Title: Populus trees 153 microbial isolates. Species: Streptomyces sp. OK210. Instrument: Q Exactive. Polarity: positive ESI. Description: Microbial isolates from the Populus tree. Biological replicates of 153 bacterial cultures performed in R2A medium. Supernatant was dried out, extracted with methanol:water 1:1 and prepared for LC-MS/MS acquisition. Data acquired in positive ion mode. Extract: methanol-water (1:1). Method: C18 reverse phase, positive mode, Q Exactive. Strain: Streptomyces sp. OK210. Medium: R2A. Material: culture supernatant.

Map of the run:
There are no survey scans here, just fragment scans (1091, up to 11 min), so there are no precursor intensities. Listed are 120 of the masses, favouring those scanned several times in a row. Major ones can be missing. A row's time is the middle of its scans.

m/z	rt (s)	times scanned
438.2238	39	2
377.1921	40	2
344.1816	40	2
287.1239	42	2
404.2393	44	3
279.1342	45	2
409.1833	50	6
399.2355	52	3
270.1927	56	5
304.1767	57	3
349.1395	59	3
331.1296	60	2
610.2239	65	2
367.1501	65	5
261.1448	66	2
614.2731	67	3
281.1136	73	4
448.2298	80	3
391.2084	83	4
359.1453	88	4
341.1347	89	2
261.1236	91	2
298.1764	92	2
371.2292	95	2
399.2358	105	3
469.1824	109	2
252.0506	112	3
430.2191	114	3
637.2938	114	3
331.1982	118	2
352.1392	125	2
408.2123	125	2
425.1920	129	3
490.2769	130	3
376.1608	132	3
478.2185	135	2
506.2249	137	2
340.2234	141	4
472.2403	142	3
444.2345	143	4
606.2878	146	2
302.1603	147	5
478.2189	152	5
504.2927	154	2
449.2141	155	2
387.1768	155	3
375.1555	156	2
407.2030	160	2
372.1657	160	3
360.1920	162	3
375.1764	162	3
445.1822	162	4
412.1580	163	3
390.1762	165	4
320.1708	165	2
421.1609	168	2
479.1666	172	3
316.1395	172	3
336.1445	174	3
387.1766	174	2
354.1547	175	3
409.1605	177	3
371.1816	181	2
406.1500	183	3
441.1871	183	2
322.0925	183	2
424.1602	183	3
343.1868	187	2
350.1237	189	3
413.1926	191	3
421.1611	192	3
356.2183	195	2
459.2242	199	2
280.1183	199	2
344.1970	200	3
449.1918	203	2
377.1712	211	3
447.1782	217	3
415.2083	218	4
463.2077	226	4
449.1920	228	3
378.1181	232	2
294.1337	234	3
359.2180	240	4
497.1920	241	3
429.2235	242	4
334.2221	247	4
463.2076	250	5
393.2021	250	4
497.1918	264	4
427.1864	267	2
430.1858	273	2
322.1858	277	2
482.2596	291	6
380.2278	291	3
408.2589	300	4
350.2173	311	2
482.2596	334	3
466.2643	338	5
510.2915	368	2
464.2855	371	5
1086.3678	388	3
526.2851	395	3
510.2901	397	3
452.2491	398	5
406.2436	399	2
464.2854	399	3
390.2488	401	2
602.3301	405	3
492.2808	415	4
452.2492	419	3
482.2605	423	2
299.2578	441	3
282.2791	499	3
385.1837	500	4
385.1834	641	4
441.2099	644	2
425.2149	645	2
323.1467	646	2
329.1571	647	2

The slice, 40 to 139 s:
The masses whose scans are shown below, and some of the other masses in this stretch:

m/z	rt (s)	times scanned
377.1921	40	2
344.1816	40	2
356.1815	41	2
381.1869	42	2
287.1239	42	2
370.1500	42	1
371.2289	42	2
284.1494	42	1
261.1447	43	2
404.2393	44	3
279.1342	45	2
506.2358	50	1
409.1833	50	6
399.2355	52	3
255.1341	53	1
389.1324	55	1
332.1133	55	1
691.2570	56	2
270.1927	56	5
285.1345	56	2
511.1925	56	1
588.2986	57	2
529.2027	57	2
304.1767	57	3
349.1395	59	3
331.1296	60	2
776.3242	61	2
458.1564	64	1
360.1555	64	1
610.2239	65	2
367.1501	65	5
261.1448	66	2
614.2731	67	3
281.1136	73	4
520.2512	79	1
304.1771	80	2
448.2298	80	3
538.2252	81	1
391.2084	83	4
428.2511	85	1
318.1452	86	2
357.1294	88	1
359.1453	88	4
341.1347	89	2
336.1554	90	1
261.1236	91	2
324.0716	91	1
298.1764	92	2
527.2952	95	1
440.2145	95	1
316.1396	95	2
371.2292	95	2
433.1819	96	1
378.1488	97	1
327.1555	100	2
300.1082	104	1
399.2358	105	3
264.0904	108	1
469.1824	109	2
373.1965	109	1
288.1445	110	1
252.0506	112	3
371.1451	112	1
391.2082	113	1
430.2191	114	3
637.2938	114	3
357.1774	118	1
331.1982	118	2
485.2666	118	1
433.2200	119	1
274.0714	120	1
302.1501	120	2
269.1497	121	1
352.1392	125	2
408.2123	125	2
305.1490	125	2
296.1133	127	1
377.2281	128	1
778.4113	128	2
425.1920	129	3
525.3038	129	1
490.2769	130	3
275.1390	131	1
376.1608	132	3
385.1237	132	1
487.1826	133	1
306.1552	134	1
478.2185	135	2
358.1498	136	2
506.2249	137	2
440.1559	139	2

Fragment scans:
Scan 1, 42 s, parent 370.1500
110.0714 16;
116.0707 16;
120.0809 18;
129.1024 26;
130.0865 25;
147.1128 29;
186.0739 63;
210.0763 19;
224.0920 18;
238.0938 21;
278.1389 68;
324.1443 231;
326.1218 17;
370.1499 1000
Precursor loses CH2O2 to 324.1443. By mass alone: 147.1128 C6H15N2O2+, 130.0865 C6H12NO2+, 129.1024 C6H13N2O+, 120.0809 C8H10N+, 116.0707 C5H10NO2+, 110.0714 C5H8N3+.

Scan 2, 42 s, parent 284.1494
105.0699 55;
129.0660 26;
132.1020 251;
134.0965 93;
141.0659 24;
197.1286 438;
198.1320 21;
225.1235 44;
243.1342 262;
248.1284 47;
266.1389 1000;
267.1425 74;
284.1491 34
Likely formula C14H21NO5 ([M+H]+, ion C14H22NO5+).
Assigned peaks: m/z 105.0699 C8H9+ (C6H13NO5 lost) | m/z 132.1020 C6H14NO2+ (C8H8O3 lost) | m/z 134.0965 C9H12N+ (C5H10O5 lost) | m/z 248.1284 C14H18NO3+ (2 H2O lost) | m/z 266.1389 C14H20NO4+ (H2O lost) | m/z 284.1491 C14H22NO5+ precursor

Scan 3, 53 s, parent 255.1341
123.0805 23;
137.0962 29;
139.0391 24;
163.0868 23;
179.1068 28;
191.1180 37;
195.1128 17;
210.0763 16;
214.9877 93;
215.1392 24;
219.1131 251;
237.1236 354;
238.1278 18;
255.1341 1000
Likely formula C12H18N2O4 ([M+H]+, ion C12H19N2O4+).
Assigned peaks: m/z 123.0805 C8H11O+ (C4H8N2O3 lost) | m/z 137.0962 C9H13O+ (C3H6N2O3 lost) | m/z 139.0391 C7H7O3+ (C5H12N2O lost) | m/z 163.0868 C9H11N2O+ (C3H8O3 lost) | m/z 179.1068 C11H15O2+ (CH4N2O2 lost) | m/z 191.1180 C11H15N2O+ (CH2O2 + H2O lost) | m/z 195.1128 C10H15N2O2+ (C2H4O2 lost) | m/z 210.0763 C10H12NO4+ (C2H7N lost) | m/z 219.1131 C12H15N2O2+ (2 H2O lost) | m/z 237.1236 C12H17N2O3+ (H2O lost) | m/z 255.1341 C12H19N2O4+ precursor

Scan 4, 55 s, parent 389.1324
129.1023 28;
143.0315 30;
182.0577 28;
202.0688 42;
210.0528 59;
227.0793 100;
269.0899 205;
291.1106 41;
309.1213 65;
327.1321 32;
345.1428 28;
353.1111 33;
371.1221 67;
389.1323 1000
Likely formula C17H22N2O7 ([M+Na]+, ion C17H22N2NaO7+).
Possible structures for C17H22N2O7 [M+Na]+ (probability): O=CC(NC(Cc1c[nH]c2ccccc12)C(=O)O)C(O)C(O)C(O)CO (in silico): 0.12 | O=C(O)C(CC1=C2C=CC=CC2N=C1)NCC1(O)OCC(O)C(O)C1O: 0.10 | O=C(O)C(Cc1c[nH]c2ccccc12)NCC(=O)C(O)C(O)C(O)CO: 0.03 | something else: 0.75
Assigned peaks: m/z 129.1023 C6H13N2O+ | m/z 143.0315 C4H8NaO4+ | m/z 182.0577 C10H9NNaO+ | m/z 202.0688 C6H13NNaO5+ (C11H9NO2 lost) | m/z 210.0528 C11H9NNaO2+ (C6H13NO5 lost) | m/z 227.0793 C11H12N2NaO2+ (C6H10O5 lost) | m/z 269.0899 C13H14N2NaO3+ (C4H8O4 lost) | m/z 309.1213 C16H18N2NaO3+ (CH4O4 lost) | m/z 327.1321 C16H20N2NaO4+ (CH2O3 lost) | m/z 345.1428 C16H22N2NaO5+ (CO2 lost) | m/z 371.1221 C17H20N2NaO6+ (H2O lost) | m/z 389.1323 C17H22N2NaO7+ precursor

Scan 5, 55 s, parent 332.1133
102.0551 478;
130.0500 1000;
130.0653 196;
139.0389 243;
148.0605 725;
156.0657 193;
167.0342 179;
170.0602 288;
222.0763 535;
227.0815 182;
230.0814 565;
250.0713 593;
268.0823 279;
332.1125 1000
Formula only (level 4): ion C17H18NO6+; adduct uncertain.
Assigned peaks: m/z 102.0551 C4H8NO2+ | m/z 130.0500 C5H8NO3+ | m/z 130.0653 C9H8N+ | m/z 139.0389 C7H7O3+ (C10H11NO3 lost) | m/z 148.0605 C5H10NO4+ (C12H8O2 lost) | m/z 156.0657 C7H10NO3+ (C10H8O3 lost) | m/z 167.0342 C8H7O4+ (C9H11NO2 lost) | m/z 170.0602 C11H8NO+ (C6H10O5 lost) | m/z 222.0763 C11H12NO4+ (C6H6O2 lost) | m/z 230.0814 C13H12NO3+ (C4H6O3 lost) | m/z 250.0713 C12H12NO5+ (C5H6O lost) | m/z 268.0823 C12H14NO6+ (C5H4 lost) | m/z 332.1125 C17H18NO6+ precursor

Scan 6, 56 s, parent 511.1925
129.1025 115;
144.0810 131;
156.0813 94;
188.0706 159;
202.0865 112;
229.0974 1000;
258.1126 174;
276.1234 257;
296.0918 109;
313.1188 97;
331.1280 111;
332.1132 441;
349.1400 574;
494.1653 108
Likely formula C23H30N2O11 ([M+H]+, ion C23H31N2O11+).
Assigned peaks: m/z 129.1025 C6H13N2O+ | m/z 144.0810 C10H10N+ | m/z 156.0813 C11H10N+ | m/z 188.0706 C11H10NO2+ | m/z 202.0865 C12H12NO2+ | m/z 229.0974 C13H13N2O2+ | m/z 258.1126 C15H16NO3+ | m/z 276.1234 C15H18NO4+ | m/z 313.1188 C17H17N2O4+ (C6H14O7 lost) | m/z 331.1280 C17H19N2O5+ (C6H12O6 lost) | m/z 332.1132 C17H18NO6+ (C6H13NO5 lost) | m/z 349.1400 C17H21N2O6+ (C6H10O5 lost) | m/z 494.1653 C23H28NO11+ (NH3 lost)

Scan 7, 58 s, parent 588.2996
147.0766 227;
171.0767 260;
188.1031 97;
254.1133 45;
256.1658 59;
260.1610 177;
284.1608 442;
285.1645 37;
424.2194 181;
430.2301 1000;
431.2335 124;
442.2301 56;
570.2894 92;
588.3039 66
Likely formula C24H41N7O10 ([M+H]+, ion C24H42N7O10+). Likely class: Carboxylic acids and derivatives.
Assigned peaks: m/z 147.0766 C5H11N2O3+ | m/z 171.0767 C7H11N2O3+ | m/z 188.1031 C7H14N3O3+ | m/z 254.1133 C11H16N3O4+ | m/z 256.1658 C12H22N3O3+ | m/z 284.1608 C13H22N3O4+ | m/z 430.2301 C18H32N5O7+ (C6H10N2O3 lost) | m/z 442.2301 C19H32N5O7+ (C5H10N2O3 lost) | m/z 570.2894 C24H40N7O9+ (H2O lost) | m/z 588.3039 C24H42N7O10+ precursor

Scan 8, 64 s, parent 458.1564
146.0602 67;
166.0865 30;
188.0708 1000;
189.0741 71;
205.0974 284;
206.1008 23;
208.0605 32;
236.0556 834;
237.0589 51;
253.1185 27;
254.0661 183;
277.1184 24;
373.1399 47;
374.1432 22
Formula candidates: C22H24N3O8+, score 0.64. Top candidate: [M+H]+ of C22H23N3O8. Under C22H24N3O8+: fragments: 373.1399 C19H21N2O6+, 254.0661 C11H12NO6+, 236.0556 C11H10NO5+, 205.0974 C11H13N2O2+, 188.0708 C11H10NO2+, 146.0602 C9H8NO+.

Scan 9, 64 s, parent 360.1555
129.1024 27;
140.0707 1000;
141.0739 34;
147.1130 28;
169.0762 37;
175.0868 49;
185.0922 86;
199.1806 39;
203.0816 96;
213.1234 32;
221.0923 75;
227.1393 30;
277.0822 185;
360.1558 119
Likely formula C18H21N3O5 ([M+H]+, ion C18H22N3O5+).
Assigned peaks: m/z 140.0707 C7H10NO2+ | m/z 175.0868 C10H11N2O+ (C8H11NO4 lost) | m/z 185.0922 C8H13N2O3+ (C10H9NO2 lost) | m/z 203.0816 C11H11N2O2+ (C7H11NO3 lost) | m/z 221.0923 C11H13N2O3+ (C7H9NO2 lost) | m/z 277.0822 C13H13N2O5+ (C5H9N lost) | m/z 360.1558 C18H22N3O5+ precursor

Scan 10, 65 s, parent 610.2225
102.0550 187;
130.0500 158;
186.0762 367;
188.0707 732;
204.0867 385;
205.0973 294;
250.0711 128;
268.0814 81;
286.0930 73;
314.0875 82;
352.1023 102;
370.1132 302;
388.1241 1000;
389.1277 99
By mass alone: 130.0500 C5H8NO3+, 102.0550 C4H8NO2+.

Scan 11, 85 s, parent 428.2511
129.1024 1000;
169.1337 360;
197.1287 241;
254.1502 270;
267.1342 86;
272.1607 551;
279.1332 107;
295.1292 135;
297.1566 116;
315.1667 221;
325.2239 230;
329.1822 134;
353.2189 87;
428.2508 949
Likely formula C19H33N5O6 ([M+H]+, ion C19H34N5O6+). Likely class: Polypeptides.
Possible structures for C19H33N5O6 [M+H]+ (probability): CC(C)C(N)C(=O)NCC(=O)N1CCCC1C(=O)NC(C(=O)NCC(=O)O)C(C)C (in silico): 0.16 | CC(C)C(N)C(=O)N1CCCC1C(=O)NCC(=O)NC(C(=O)NCC(=O)O)C(C)C: 0.05 | something else: 0.79
Assigned peaks: m/z 129.1024 C6H13N2O+ | m/z 169.1337 C9H17N2O+ | m/z 197.1287 C10H17N2O2+ | m/z 254.1502 C12H20N3O3+ (C7H14N2O3 lost) | m/z 267.1342 C13H19N2O4+ (C6H15N3O2 lost) | m/z 272.1607 C12H22N3O4+ (C7H12N2O2 lost) | m/z 295.1292 C14H19N2O5+ (C5H15N3O lost) | m/z 297.1566 C13H21N4O4+ (C6H13NO2 lost) | m/z 315.1667 C13H23N4O5+ (C6H11NO lost) | m/z 325.2239 C16H29N4O3+ (C3H5NO3 lost) | m/z 329.1822 C14H25N4O5+ (C5H9NO lost) | m/z 353.2189 C17H29N4O4+ (C2H5NO2 lost) | m/z 428.2508 C19H34N5O6+ precursor

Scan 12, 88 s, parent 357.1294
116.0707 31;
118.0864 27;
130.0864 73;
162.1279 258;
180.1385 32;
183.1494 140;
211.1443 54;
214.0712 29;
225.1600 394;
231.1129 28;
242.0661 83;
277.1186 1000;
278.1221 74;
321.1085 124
C15H21N2O8+ fits the precursor's mass; [M+H]+ of C15H20N2O8. Structure not assigned.
Assigned peaks: m/z 130.0864 C6H12NO2+ | m/z 162.1279 C11H16N+ (C4H5NO8 lost) | m/z 211.1443 C11H19N2O2+ (C4H2O6 lost) | m/z 225.1600 C12H21N2O2+ (C3O6 lost) | m/z 242.0661 C10H12NO6+ (C5H9NO2 lost) | m/z 277.1186 C14H17N2O4+ (CH4O4 lost) | m/z 321.1085 C15H17N2O6+ (2 H2O lost)

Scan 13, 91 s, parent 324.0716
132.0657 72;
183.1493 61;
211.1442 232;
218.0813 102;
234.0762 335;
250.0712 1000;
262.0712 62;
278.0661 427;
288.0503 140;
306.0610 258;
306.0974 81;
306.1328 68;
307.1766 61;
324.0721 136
Likely formula C14H13NO8 ([M+H]+, ion C14H14NO8+).
Assigned peaks: m/z 218.0813 C12H12NO3+ (C2H2O5 lost) | m/z 234.0762 C12H12NO4+ (C2H2O4 lost) | m/z 250.0712 C12H12NO5+ (C2H2O3 lost) | m/z 262.0712 C13H12NO5+ (CH2O3 lost) | m/z 278.0661 C13H12NO6+ (CH2O2 lost) | m/z 288.0503 C14H10NO6+ (2 H2O lost) | m/z 306.0610 C14H12NO7+ (H2O lost) | m/z 324.0721 C14H14NO8+ precursor

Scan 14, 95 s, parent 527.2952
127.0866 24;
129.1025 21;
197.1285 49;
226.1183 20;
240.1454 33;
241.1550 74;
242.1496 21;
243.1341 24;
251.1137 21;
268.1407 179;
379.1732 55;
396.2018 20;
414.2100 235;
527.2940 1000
By mass alone: 129.1025 C6H13N2O+, 127.0866 C6H11N2O+.

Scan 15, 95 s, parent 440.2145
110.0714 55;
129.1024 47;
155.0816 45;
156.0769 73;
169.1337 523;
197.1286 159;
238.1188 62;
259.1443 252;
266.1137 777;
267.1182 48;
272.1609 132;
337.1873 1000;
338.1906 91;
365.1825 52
Likely formula C19H29N5O7 ([M+H]+, ion C19H30N5O7+). Likely class: Polypeptides.
Possible structures for C19H29N5O7 [M+H]+ (probability): CC(C)C(NC(=O)C1CCCN1C(=O)CNC(=O)C1CCC(=O)N1)C(=O)NCC(=O)O (in silico): 0.22 | something else: 0.78
Assigned peaks: m/z 110.0714 C5H8N3+ | m/z 129.1024 C6H13N2O+ | m/z 155.0816 C7H11N2O2+ | m/z 156.0769 C6H10N3O2+ | m/z 169.1337 C9H17N2O+ | m/z 197.1286 C10H17N2O2+ | m/z 238.1188 C11H16N3O3+ | m/z 259.1443 C15H19N2O2+ (C4H11N3O5 lost) | m/z 266.1137 C12H16N3O4+ (C7H14N2O3 lost) | m/z 272.1609 C12H22N3O4+ (C7H8N2O3 lost) | m/z 337.1873 C16H25N4O4+ (C3H5NO3 lost) | m/z 365.1825 C17H25N4O5+ (C2H5NO2 lost)

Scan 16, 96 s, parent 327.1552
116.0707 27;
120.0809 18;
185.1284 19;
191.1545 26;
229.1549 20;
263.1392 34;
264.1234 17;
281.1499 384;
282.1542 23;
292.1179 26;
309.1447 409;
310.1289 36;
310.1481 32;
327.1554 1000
The ion is C15H23N2O6+.
Assigned peaks: m/z 116.0707 C5H10NO2+ | m/z 120.0809 C8H10N+ | m/z 185.1284 C9H17N2O2+ (C6H6O4 lost) | m/z 191.1545 C12H19N2+ (C3H4O6 lost) | m/z 229.1549 C11H21N2O3+ (C4H2O3 lost) | m/z 263.1392 C14H19N2O3+ (CH2O2 + H2O lost) | m/z 264.1234 C14H18NO4+ (CH5NO2 lost) | m/z 281.1499 C14H21N2O4+ (CH2O2 lost) | m/z 292.1179 C15H18NO5+ (H2O + NH3 lost) | m/z 309.1447 C15H21N2O5+ (H2O lost) | m/z 310.1289 C15H20NO6+ (NH3 lost) | m/z 327.1554 C15H23N2O6+ precursor

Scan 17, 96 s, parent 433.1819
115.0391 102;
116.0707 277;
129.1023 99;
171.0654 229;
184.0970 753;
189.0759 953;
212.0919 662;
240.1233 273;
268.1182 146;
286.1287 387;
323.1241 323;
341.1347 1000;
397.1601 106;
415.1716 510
Likely formula C18H28N2O10 ([M+H]+, ion C18H29N2O10+). Likely class: Carboxylic acids and derivatives.
Assigned peaks: m/z 115.0391 C5H7O3+ | m/z 116.0707 C5H10NO2+ | m/z 129.1023 C6H13N2O+ | m/z 171.0654 C8H11O4+ | m/z 184.0970 C9H14NO3+ | m/z 189.0759 C8H13O5+ | m/z 212.0919 C10H14NO4+ | m/z 240.1233 C12H18NO4+ (C6H11NO6 lost) | m/z 268.1182 C13H18NO5+ (C5H11NO5 lost) | m/z 286.1287 C13H20NO6+ (C5H9NO4 lost) | m/z 323.1241 C15H19N2O6+ | m/z 341.1347 C15H21N2O7+ (C3H8O3 lost) | m/z 397.1601 C18H25N2O8+ (2 H2O lost) | m/z 415.1716 C18H27N2O9+ (H2O lost)

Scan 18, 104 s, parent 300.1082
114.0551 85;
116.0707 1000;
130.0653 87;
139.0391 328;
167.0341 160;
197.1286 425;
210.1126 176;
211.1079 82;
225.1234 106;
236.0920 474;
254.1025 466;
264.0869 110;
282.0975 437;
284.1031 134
Likely formula C13H17NO7 ([M+H]+, ion C13H18NO7+). Likely class: Carboxylic acids and derivatives.
Assigned peaks: m/z 114.0551 C5H8NO2+ (C8H10O5 lost) | m/z 116.0707 C5H10NO2+ (C8H8O5 lost) | m/z 130.0653 C9H8N+ (C4H10O7 lost) | m/z 139.0391 C7H7O3+ (C6H11NO4 lost) | m/z 167.0341 C8H7O4+ (C5H11NO3 lost) | m/z 210.1126 C11H16NO3+ (C2H2O4 lost) | m/z 236.0920 C12H14NO4+ (CH2O2 + H2O lost) | m/z 254.1025 C12H16NO5+ (CH2O2 lost) | m/z 264.0869 C13H14NO5+ (2 H2O lost) | m/z 282.0975 C13H16NO6+ (H2O lost)

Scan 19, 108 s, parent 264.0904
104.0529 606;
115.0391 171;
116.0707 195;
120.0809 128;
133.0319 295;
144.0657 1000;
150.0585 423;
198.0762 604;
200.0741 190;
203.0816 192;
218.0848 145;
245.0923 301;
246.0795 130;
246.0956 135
Likely formula C10H17NO5S ([M+H]+, ion C10H18NO5S+). Likely class: Carboxylic acids and derivatives.
Assigned peaks: m/z 104.0529 C4H10NS+ (C6H8O5 lost) | m/z 115.0391 C5H7O3+ (C5H11NO2S lost) | m/z 116.0707 C5H10NO2+ (C5H8O3S lost) | m/z 120.0809 C8H10N+ | m/z 133.0319 C5H9O2S+ (C5H9NO3 lost) | m/z 144.0657 C6H10NO3+ (C4H8O2S lost) | m/z 150.0585 C5H12NO2S+ (C5H6O3 lost) | m/z 198.0762 C9H12NO4+ | m/z 200.0741 C9H14NO2S+ (CH2O2 + H2O lost) | m/z 218.0848 C9H16NO3S+ (CH2O2 lost) | m/z 246.0795 C10H16NO4S+ (H2O lost)

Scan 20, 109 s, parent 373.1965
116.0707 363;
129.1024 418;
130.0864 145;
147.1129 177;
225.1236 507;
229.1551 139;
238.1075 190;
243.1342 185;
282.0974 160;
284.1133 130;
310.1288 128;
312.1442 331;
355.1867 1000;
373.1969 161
Likely formula C17H28N2O7 ([M+H]+, ion C17H29N2O7+).
Assigned peaks: m/z 116.0707 C5H10NO2+ | m/z 129.1024 C6H13N2O+ | m/z 130.0864 C6H12NO2+ | m/z 147.1129 C6H15N2O2+ | m/z 225.1236 C11H17N2O3+ (C6H12O4 lost) | m/z 229.1551 C11H21N2O3+ (C6H8O4 lost) | m/z 238.1075 C12H16NO4+ (C5H13NO3 lost) | m/z 243.1342 C11H19N2O4+ (C6H10O3 lost) | m/z 284.1133 C13H18NO6+ (C4H11NO lost) | m/z 310.1288 C15H20NO6+ | m/z 312.1442 C15H22NO6+ (C2H7NO lost) | m/z 355.1867 C17H27N2O6+ (H2O lost) | m/z 373.1969 C17H29N2O7+ precursor

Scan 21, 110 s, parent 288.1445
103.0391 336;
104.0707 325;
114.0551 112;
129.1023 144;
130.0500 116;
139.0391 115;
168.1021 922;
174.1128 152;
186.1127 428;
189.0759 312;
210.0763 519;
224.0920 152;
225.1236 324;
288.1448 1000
Likely formula C13H21NO6 ([M+H]+, ion C13H22NO6+). Likely class: Carboxylic acids and derivatives.
Assigned peaks: m/z 103.0391 C4H7O3+ (C9H15NO3 lost) | m/z 104.0707 C4H10NO2+ (C9H12O4 lost) | m/z 114.0551 C5H8NO2+ (C8H14O4 lost) | m/z 130.0500 C5H8NO3+ (C8H14O3 lost) | m/z 139.0391 C7H7O3+ (C6H15NO3 lost) | m/z 168.1021 C9H14NO2+ (C4H8O4 lost) | m/z 174.1128 C8H16NO3+ (C5H6O3 lost) | m/z 186.1127 C9H16NO3+ (C4H6O3 lost) | m/z 189.0759 C8H13O5+ (C5H9NO lost) | m/z 210.0763 C10H12NO4+ | m/z 224.0920 C11H14NO4+ | m/z 288.1448 C13H22NO6+ precursor

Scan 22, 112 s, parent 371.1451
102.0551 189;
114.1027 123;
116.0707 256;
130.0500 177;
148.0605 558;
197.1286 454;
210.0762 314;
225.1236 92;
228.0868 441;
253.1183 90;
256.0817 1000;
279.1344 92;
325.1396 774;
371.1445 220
Likely formula C16H22N2O8 ([M+H]+, ion C16H23N2O8+). Likely class: Carboxylic acids and derivatives.
Assigned peaks: m/z 102.0551 C4H8NO2+ | m/z 116.0707 C5H10NO2+ | m/z 130.0500 C5H8NO3+ | m/z 148.0605 C5H10NO4+ | m/z 197.1286 C10H17N2O2+ (C6H6O6 lost) | m/z 210.0762 C10H12NO4+ (C6H11NO4 lost) | m/z 225.1236 C11H17N2O3+ (C5H6O5 lost) | m/z 228.0868 C10H14NO5+ (C6H9NO3 lost) | m/z 253.1183 C12H17N2O4+ (C4H6O4 lost) | m/z 256.0817 C11H14NO6+ (C5H9NO2 lost) | m/z 279.1344 C14H19N2O4+ (C2H4O4 lost) | m/z 325.1396 C15H21N2O6+ (CH2O2 lost) | m/z 371.1445 C16H23N2O8+ precursor

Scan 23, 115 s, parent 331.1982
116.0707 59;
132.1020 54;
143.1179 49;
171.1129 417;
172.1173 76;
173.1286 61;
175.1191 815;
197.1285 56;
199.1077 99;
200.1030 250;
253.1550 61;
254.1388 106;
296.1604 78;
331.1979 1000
Likely formula C14H26N4O5 ([M+H]+, ion C14H27N4O5+).
Assigned peaks: m/z 116.0707 C5H10NO2+ | m/z 132.1020 C6H14NO2+ (C8H13N3O3 lost) | m/z 143.1179 C7H15N2O+ (C7H12N2O4 lost) | m/z 171.1129 C8H15N2O2+ (C6H12N2O3 lost) | m/z 173.1286 C8H17N2O2+ (C6H10N2O3 lost) | m/z 175.1191 C6H15N4O2+ (C8H12O3 lost) | m/z 197.1285 C10H17N2O2+ (C4H10N2O3 lost) | m/z 199.1077 C9H15N2O3+ (C5H12N2O2 lost) | m/z 200.1030 C8H14N3O3+ (C6H13NO2 lost) | m/z 253.1550 C13H21N2O3+ (CH6N2O2 lost) | m/z 254.1388 C13H20NO4+ (CH7N3O lost) | m/z 296.1604 C14H22N3O4+ (H2O + NH3 lost) | m/z 331.1979 C14H27N4O5+ precursor

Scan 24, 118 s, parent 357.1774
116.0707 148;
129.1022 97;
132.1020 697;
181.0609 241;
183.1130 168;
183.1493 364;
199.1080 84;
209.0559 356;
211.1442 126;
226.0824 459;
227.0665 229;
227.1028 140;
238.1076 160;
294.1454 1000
Likely formula C15H24N4O6 ([M+H]+, ion C15H25N4O6+).
Assigned peaks: m/z 116.0707 C5H10NO2+ | m/z 129.1022 C6H13N2O+ | m/z 132.1020 C6H14NO2+ | m/z 181.0609 C8H9N2O3+ (C7H16N2O3 lost) | m/z 183.1130 C9H15N2O2+ (C6H10N2O4 lost) | m/z 183.1493 C10H19N2O+ (C5H6N2O5 lost) | m/z 199.1080 C9H15N2O3+ (C6H10N2O3 lost) | m/z 209.0559 C9H9N2O4+ (C6H16N2O2 lost) | m/z 211.1442 C11H19N2O2+ (C4H6N2O4 lost) | m/z 226.0824 C9H12N3O4+ (C6H13NO2 lost) | m/z 227.0665 C9H11N2O5+ (C6H14N2O lost) | m/z 227.1028 C10H15N2O4+ (C5H10N2O2 lost) | m/z 238.1076 C12H16NO4+ (C3H9N3O2 lost) | m/z 294.1454 C14H20N3O4+ (CH5NO2 lost)

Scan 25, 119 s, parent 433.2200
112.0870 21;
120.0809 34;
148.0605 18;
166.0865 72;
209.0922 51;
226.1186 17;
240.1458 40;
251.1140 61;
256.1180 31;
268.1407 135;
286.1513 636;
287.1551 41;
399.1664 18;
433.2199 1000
Likely formula C20H28N6O5 ([M+H]+, ion C20H29N6O5+). Likely class: Polypeptides.
Assigned peaks: m/z 120.0809 C8H10N+ | m/z 166.0865 C9H12NO2+ | m/z 209.0922 C10H13N2O3+ | m/z 240.1458 C10H18N5O2+ (C10H11NO3 lost) | m/z 251.1140 C11H15N4O3+ (C9H14N2O2 lost) | m/z 256.1180 C12H18NO5+ (C8H11N5 lost) | m/z 268.1407 C11H18N5O3+ (C9H11NO2 lost) | m/z 286.1513 C11H20N5O4+ (C9H9NO lost) | m/z 433.2199 C20H29N6O5+ precursor

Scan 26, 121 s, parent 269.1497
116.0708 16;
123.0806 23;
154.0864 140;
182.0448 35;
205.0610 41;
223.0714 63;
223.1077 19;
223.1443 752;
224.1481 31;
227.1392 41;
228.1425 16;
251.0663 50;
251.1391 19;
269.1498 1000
Likely formula C13H20N2O4 ([M+H]+, ion C13H21N2O4+). Likely class: Carboxylic acids and derivatives.
Assigned peaks: m/z 154.0864 C8H12NO2+ (C5H9NO2 lost) | m/z 182.0448 C8H8NO4+ (C5H13N lost) | m/z 223.1443 C12H19N2O2+ (CH2O2 lost) | m/z 227.1392 C11H19N2O3+ (C2H2O lost) | m/z 269.1498 C13H21N2O4+ precursor

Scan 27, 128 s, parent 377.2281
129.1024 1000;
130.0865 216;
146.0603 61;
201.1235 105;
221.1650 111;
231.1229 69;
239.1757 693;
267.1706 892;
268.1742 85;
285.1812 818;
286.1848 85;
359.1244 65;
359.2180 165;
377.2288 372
Likely formula C17H32N2O7 ([M+H]+, ion C17H33N2O7+).
Assigned peaks: m/z 129.1024 C6H13N2O+ | m/z 130.0865 C6H12NO2+ | m/z 146.0603 C9H8NO+ | m/z 201.1235 C9H17N2O3+ (C8H16O4 lost) | m/z 231.1229 C11H19O5+ (C6H14N2O2 lost) | m/z 239.1757 C13H23N2O2+ (C4H10O5 lost) | m/z 267.1706 C14H23N2O3+ | m/z 285.1812 C14H25N2O4+ (C3H8O3 lost) | m/z 359.2180 C17H31N2O6+ (H2O lost) | m/z 377.2288 C17H33N2O7+ precursor

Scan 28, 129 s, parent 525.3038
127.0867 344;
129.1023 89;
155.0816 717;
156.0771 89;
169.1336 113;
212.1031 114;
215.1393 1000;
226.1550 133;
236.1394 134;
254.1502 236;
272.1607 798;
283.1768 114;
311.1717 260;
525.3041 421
Likely formula C24H40N6O7 ([M+H]+, ion C24H41N6O7+). Likely class: Polypeptides.
Possible structures for C24H40N6O7 [M+H]+ (probability): CC(C)C(NC(=O)C1CCCN1C(=O)CNC(=O)C(NC(=O)C1CCCN1C(=O)CN)C(C)C)C(=O)O (in silico): 0.21 | something else: 0.79
Assigned peaks: m/z 127.0867 C6H11N2O+ | m/z 129.1023 C6H13N2O+ | m/z 155.0816 C7H11N2O2+ | m/z 156.0771 C6H10N3O2+ | m/z 169.1336 C9H17N2O+ | m/z 212.1031 C9H14N3O3+ | m/z 215.1393 C10H19N2O3+ | m/z 226.1550 C11H20N3O2+ | m/z 236.1394 C12H18N3O2+ | m/z 254.1502 C12H20N3O3+ | m/z 272.1607 C12H22N3O4+ | m/z 283.1768 C13H23N4O3+ | m/z 311.1717 C14H23N4O4+ | m/z 525.3041 C24H41N6O7+ precursor

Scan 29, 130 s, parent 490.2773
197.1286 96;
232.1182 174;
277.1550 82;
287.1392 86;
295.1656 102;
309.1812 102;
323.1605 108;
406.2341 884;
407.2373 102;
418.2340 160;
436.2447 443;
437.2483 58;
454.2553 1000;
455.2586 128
Ion formula probably C22H40N3O9+. A better scan would help confirm this.
Assigned peaks: m/z 197.1286 C10H17N2O2+ | m/z 232.1182 C10H18NO5+ | m/z 295.1656 C15H23N2O4+ (C7H17NO5 lost) | m/z 309.1812 C16H25N2O4+ (C6H15NO5 lost) | m/z 406.2341 C21H32N3O5+ | m/z 418.2340 C22H32N3O5+ | m/z 436.2447 C22H34N3O6+ (3 H2O lost) | m/z 454.2553 C22H36N3O7+ (2 H2O lost)

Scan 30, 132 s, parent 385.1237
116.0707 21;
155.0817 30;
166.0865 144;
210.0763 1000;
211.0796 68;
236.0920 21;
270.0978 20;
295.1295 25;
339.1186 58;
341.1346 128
Likely formula C16H20N2O9 ([M+H]+, ion C16H21N2O9+). Likely class: Carboxylic acids and derivatives.
Assigned peaks: m/z 166.0865 C9H12NO2+ | m/z 210.0763 C10H12NO4+ (C6H9NO5 lost) | m/z 339.1186 C15H19N2O7+ (CH2O2 lost) | m/z 341.1346 C15H21N2O7+ (CO2 lost)

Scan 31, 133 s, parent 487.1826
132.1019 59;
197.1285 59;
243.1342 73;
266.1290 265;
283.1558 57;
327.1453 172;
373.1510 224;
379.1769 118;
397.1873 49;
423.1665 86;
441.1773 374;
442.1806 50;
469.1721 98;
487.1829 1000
Likely formula C23H26N4O8 ([M+H]+, ion C23H27N4O8+). Likely class: Carboxylic acids and derivatives.
Assigned peaks: m/z 132.1019 C6H14NO2+ | m/z 197.1285 C10H17N2O2+ | m/z 243.1342 C11H19N2O4+ | m/z 266.1290 C16H16N3O+ | m/z 283.1558 C16H19N4O+ | m/z 373.1510 C18H21N4O5+ (C5H6O3 lost) | m/z 397.1873 C21H25N4O4+ (C2H2O4 lost) | m/z 423.1665 C22H23N4O5+ (CH2O2 + H2O lost) | m/z 441.1773 C22H25N4O6+ (CH2O2 lost) | m/z 469.1721 C23H25N4O7+ (H2O lost) | m/z 487.1829 C23H27N4O8+ precursor

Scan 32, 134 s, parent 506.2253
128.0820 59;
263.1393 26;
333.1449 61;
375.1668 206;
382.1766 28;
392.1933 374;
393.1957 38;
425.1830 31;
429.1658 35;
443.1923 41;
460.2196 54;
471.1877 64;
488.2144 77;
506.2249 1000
Ion formula probably C23H32N5O8+. A better scan would help confirm this.
Assigned peaks: m/z 128.0820 C5H10N3O+ | m/z 263.1393 C14H19N2O3+ | m/z 333.1449 C17H21N2O5+ (C6H11N3O3 lost) | m/z 375.1668 C18H23N4O5+ (C5H9NO3 lost) | m/z 382.1766 C21H24N3O4+ (C2H8N2O4 lost) | m/z 392.1933 C18H26N5O5+ (C5H6O3 lost) | m/z 425.1830 C22H25N4O5+ | m/z 429.1658 C22H25N2O7+ (CH7N3O lost) | m/z 443.1923 C22H27N4O6+ (CH5NO2 lost) | m/z 460.2196 C22H30N5O6+ (CH2O2 lost) | m/z 471.1877 C23H27N4O7+ (H2O + NH3 lost) | m/z 488.2144 C23H30N5O7+ (H2O lost) | m/z 506.2249 C23H32N5O8+ precursor

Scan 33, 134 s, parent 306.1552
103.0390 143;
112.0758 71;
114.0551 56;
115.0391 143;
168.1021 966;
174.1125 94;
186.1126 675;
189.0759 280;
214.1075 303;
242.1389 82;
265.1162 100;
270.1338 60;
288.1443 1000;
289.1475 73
The ion is C13H24NO7+. May be an in-source fragment.
Assigned peaks: m/z 103.0390 C4H7O3+ | m/z 112.0758 C6H10NO+ (C7H14O6 lost) | m/z 114.0551 C5H8NO2+ (C8H16O5 lost) | m/z 115.0391 C5H7O3+ (C8H17NO4 lost) | m/z 168.1021 C9H14NO2+ (C4H10O5 lost) | m/z 174.1125 C8H16NO3+ (C5H8O4 lost) | m/z 186.1126 C9H16NO3+ (C4H8O4 lost) | m/z 189.0759 C8H13O5+ (C5H11NO2 lost) | m/z 214.1075 C10H16NO4+ (C3H8O3 lost) | m/z 242.1389 C12H20NO4+ (CH2O2 + H2O lost) | m/z 270.1338 C13H20NO5+ (2 H2O lost) | m/z 288.1443 C13H22NO6+ (H2O lost)

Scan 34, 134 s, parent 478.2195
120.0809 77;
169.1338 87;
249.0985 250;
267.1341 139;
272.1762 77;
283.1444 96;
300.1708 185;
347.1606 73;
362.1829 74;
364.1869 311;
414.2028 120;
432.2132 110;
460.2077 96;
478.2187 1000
Likely formula C23H31N3O8 ([M+H]+, ion C23H32N3O8+).
Assigned peaks: m/z 120.0809 C8H10N+ | m/z 169.1338 C9H17N2O+ | m/z 267.1341 C13H19N2O4+ | m/z 272.1762 C16H22N3O+ | m/z 283.1444 C17H19N2O2+ (C6H13NO6 lost) | m/z 300.1708 C17H22N3O2+ (C6H10O6 lost) | m/z 347.1606 C18H23N2O5+ (C5H9NO3 lost) | m/z 362.1829 C19H26N2O5+• | m/z 364.1869 C18H26N3O5+ (C5H6O3 lost) | m/z 414.2028 C22H28N3O5+ (CH2O2 + H2O lost) | m/z 432.2132 C22H30N3O6+ (CH2O2 lost) | m/z 460.2077 C23H30N3O7+ (H2O lost) | m/z 478.2187 C23H32N3O8+ precursor

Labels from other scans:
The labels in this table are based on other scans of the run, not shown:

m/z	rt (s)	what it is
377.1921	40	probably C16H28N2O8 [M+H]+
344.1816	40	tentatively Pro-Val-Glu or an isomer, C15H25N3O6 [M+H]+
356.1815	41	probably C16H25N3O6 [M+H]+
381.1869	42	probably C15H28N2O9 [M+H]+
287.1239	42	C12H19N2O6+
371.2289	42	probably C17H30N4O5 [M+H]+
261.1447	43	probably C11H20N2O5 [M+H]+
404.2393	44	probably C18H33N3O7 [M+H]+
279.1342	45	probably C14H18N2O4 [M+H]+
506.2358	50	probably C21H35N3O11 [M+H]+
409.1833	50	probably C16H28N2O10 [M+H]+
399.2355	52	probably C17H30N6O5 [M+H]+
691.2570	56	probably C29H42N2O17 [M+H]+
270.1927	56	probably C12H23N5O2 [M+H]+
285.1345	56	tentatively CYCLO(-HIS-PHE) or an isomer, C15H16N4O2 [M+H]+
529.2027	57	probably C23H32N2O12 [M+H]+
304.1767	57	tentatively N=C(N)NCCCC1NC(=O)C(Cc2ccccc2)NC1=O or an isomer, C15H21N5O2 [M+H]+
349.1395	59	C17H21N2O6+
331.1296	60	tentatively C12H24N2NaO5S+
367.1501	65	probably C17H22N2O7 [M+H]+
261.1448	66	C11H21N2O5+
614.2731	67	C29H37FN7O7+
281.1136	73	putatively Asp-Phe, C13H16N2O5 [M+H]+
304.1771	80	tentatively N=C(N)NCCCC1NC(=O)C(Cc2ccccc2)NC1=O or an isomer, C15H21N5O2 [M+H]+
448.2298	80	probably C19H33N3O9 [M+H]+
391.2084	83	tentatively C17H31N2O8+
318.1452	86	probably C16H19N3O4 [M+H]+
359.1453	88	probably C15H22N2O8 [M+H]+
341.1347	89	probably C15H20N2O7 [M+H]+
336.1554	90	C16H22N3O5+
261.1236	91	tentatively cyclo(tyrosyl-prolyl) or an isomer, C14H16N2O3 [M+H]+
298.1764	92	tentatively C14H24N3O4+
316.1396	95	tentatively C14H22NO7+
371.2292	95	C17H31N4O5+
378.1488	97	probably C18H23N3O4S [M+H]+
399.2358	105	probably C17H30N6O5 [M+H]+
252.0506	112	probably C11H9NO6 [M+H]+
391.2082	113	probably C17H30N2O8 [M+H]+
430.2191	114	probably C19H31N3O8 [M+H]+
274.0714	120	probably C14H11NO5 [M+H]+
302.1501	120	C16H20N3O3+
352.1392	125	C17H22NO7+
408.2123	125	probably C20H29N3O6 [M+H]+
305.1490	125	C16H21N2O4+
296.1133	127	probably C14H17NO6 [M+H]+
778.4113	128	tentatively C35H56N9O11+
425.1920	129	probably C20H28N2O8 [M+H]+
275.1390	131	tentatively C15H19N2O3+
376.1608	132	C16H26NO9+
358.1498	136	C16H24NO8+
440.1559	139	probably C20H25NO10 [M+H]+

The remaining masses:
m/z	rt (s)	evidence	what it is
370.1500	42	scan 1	no label
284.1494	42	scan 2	probably C14H21NO5 [M+H]+
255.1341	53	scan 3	probably C12H18N2O4 [M+H]+
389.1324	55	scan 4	probably C17H22N2O7 [M+Na]+
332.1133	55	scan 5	C17H18NO6+
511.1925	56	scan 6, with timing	probably [M+H-H2O]+ of the molecule that gives 529.2027 (C23H32N2O12)
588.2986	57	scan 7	probably C24H41N7O10 [M+H]+
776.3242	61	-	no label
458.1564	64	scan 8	no label
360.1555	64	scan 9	probably C18H21N3O5 [M+H]+
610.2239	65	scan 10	no label
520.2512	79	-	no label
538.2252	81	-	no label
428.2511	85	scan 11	probably C19H33N5O6 [M+H]+
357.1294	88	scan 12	probably C15H20N2O8 [M+H]+
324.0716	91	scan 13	probably C14H13NO8 [M+H]+
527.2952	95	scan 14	no label
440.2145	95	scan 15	probably C19H29N5O7 [M+H]+
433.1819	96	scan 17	probably C18H28N2O10 [M+H]+
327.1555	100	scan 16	C15H23N2O6+
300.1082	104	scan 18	probably C13H17NO7 [M+H]+
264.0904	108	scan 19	probably C10H17NO5S [M+H]+
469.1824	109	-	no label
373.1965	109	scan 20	probably C17H28N2O7 [M+H]+
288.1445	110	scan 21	probably C13H21NO6 [M+H]+
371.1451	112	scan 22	probably C16H22N2O8 [M+H]+
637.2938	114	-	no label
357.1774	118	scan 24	probably C15H24N4O6 [M+H]+
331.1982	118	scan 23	probably C14H26N4O5 [M+H]+
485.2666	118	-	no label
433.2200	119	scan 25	probably C20H28N6O5 [M+H]+
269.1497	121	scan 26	probably C13H20N2O4 [M+H]+
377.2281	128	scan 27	probably C17H32N2O7 [M+H]+
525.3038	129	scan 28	probably C24H40N6O7 [M+H]+
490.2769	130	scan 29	tentatively C22H40N3O9+
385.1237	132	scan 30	probably C16H20N2O9 [M+H]+
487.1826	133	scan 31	probably C23H26N4O8 [M+H]+
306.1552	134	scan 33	C13H24NO7+
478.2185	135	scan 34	probably C23H31N3O8 [M+H]+
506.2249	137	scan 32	tentatively C23H32N5O8+

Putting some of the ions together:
- At 57 s, 2 masses probably come from one molecule, C23H32N2O12: 529.2027 [M+H]+ and 511.1925 [M+H-H2O]+.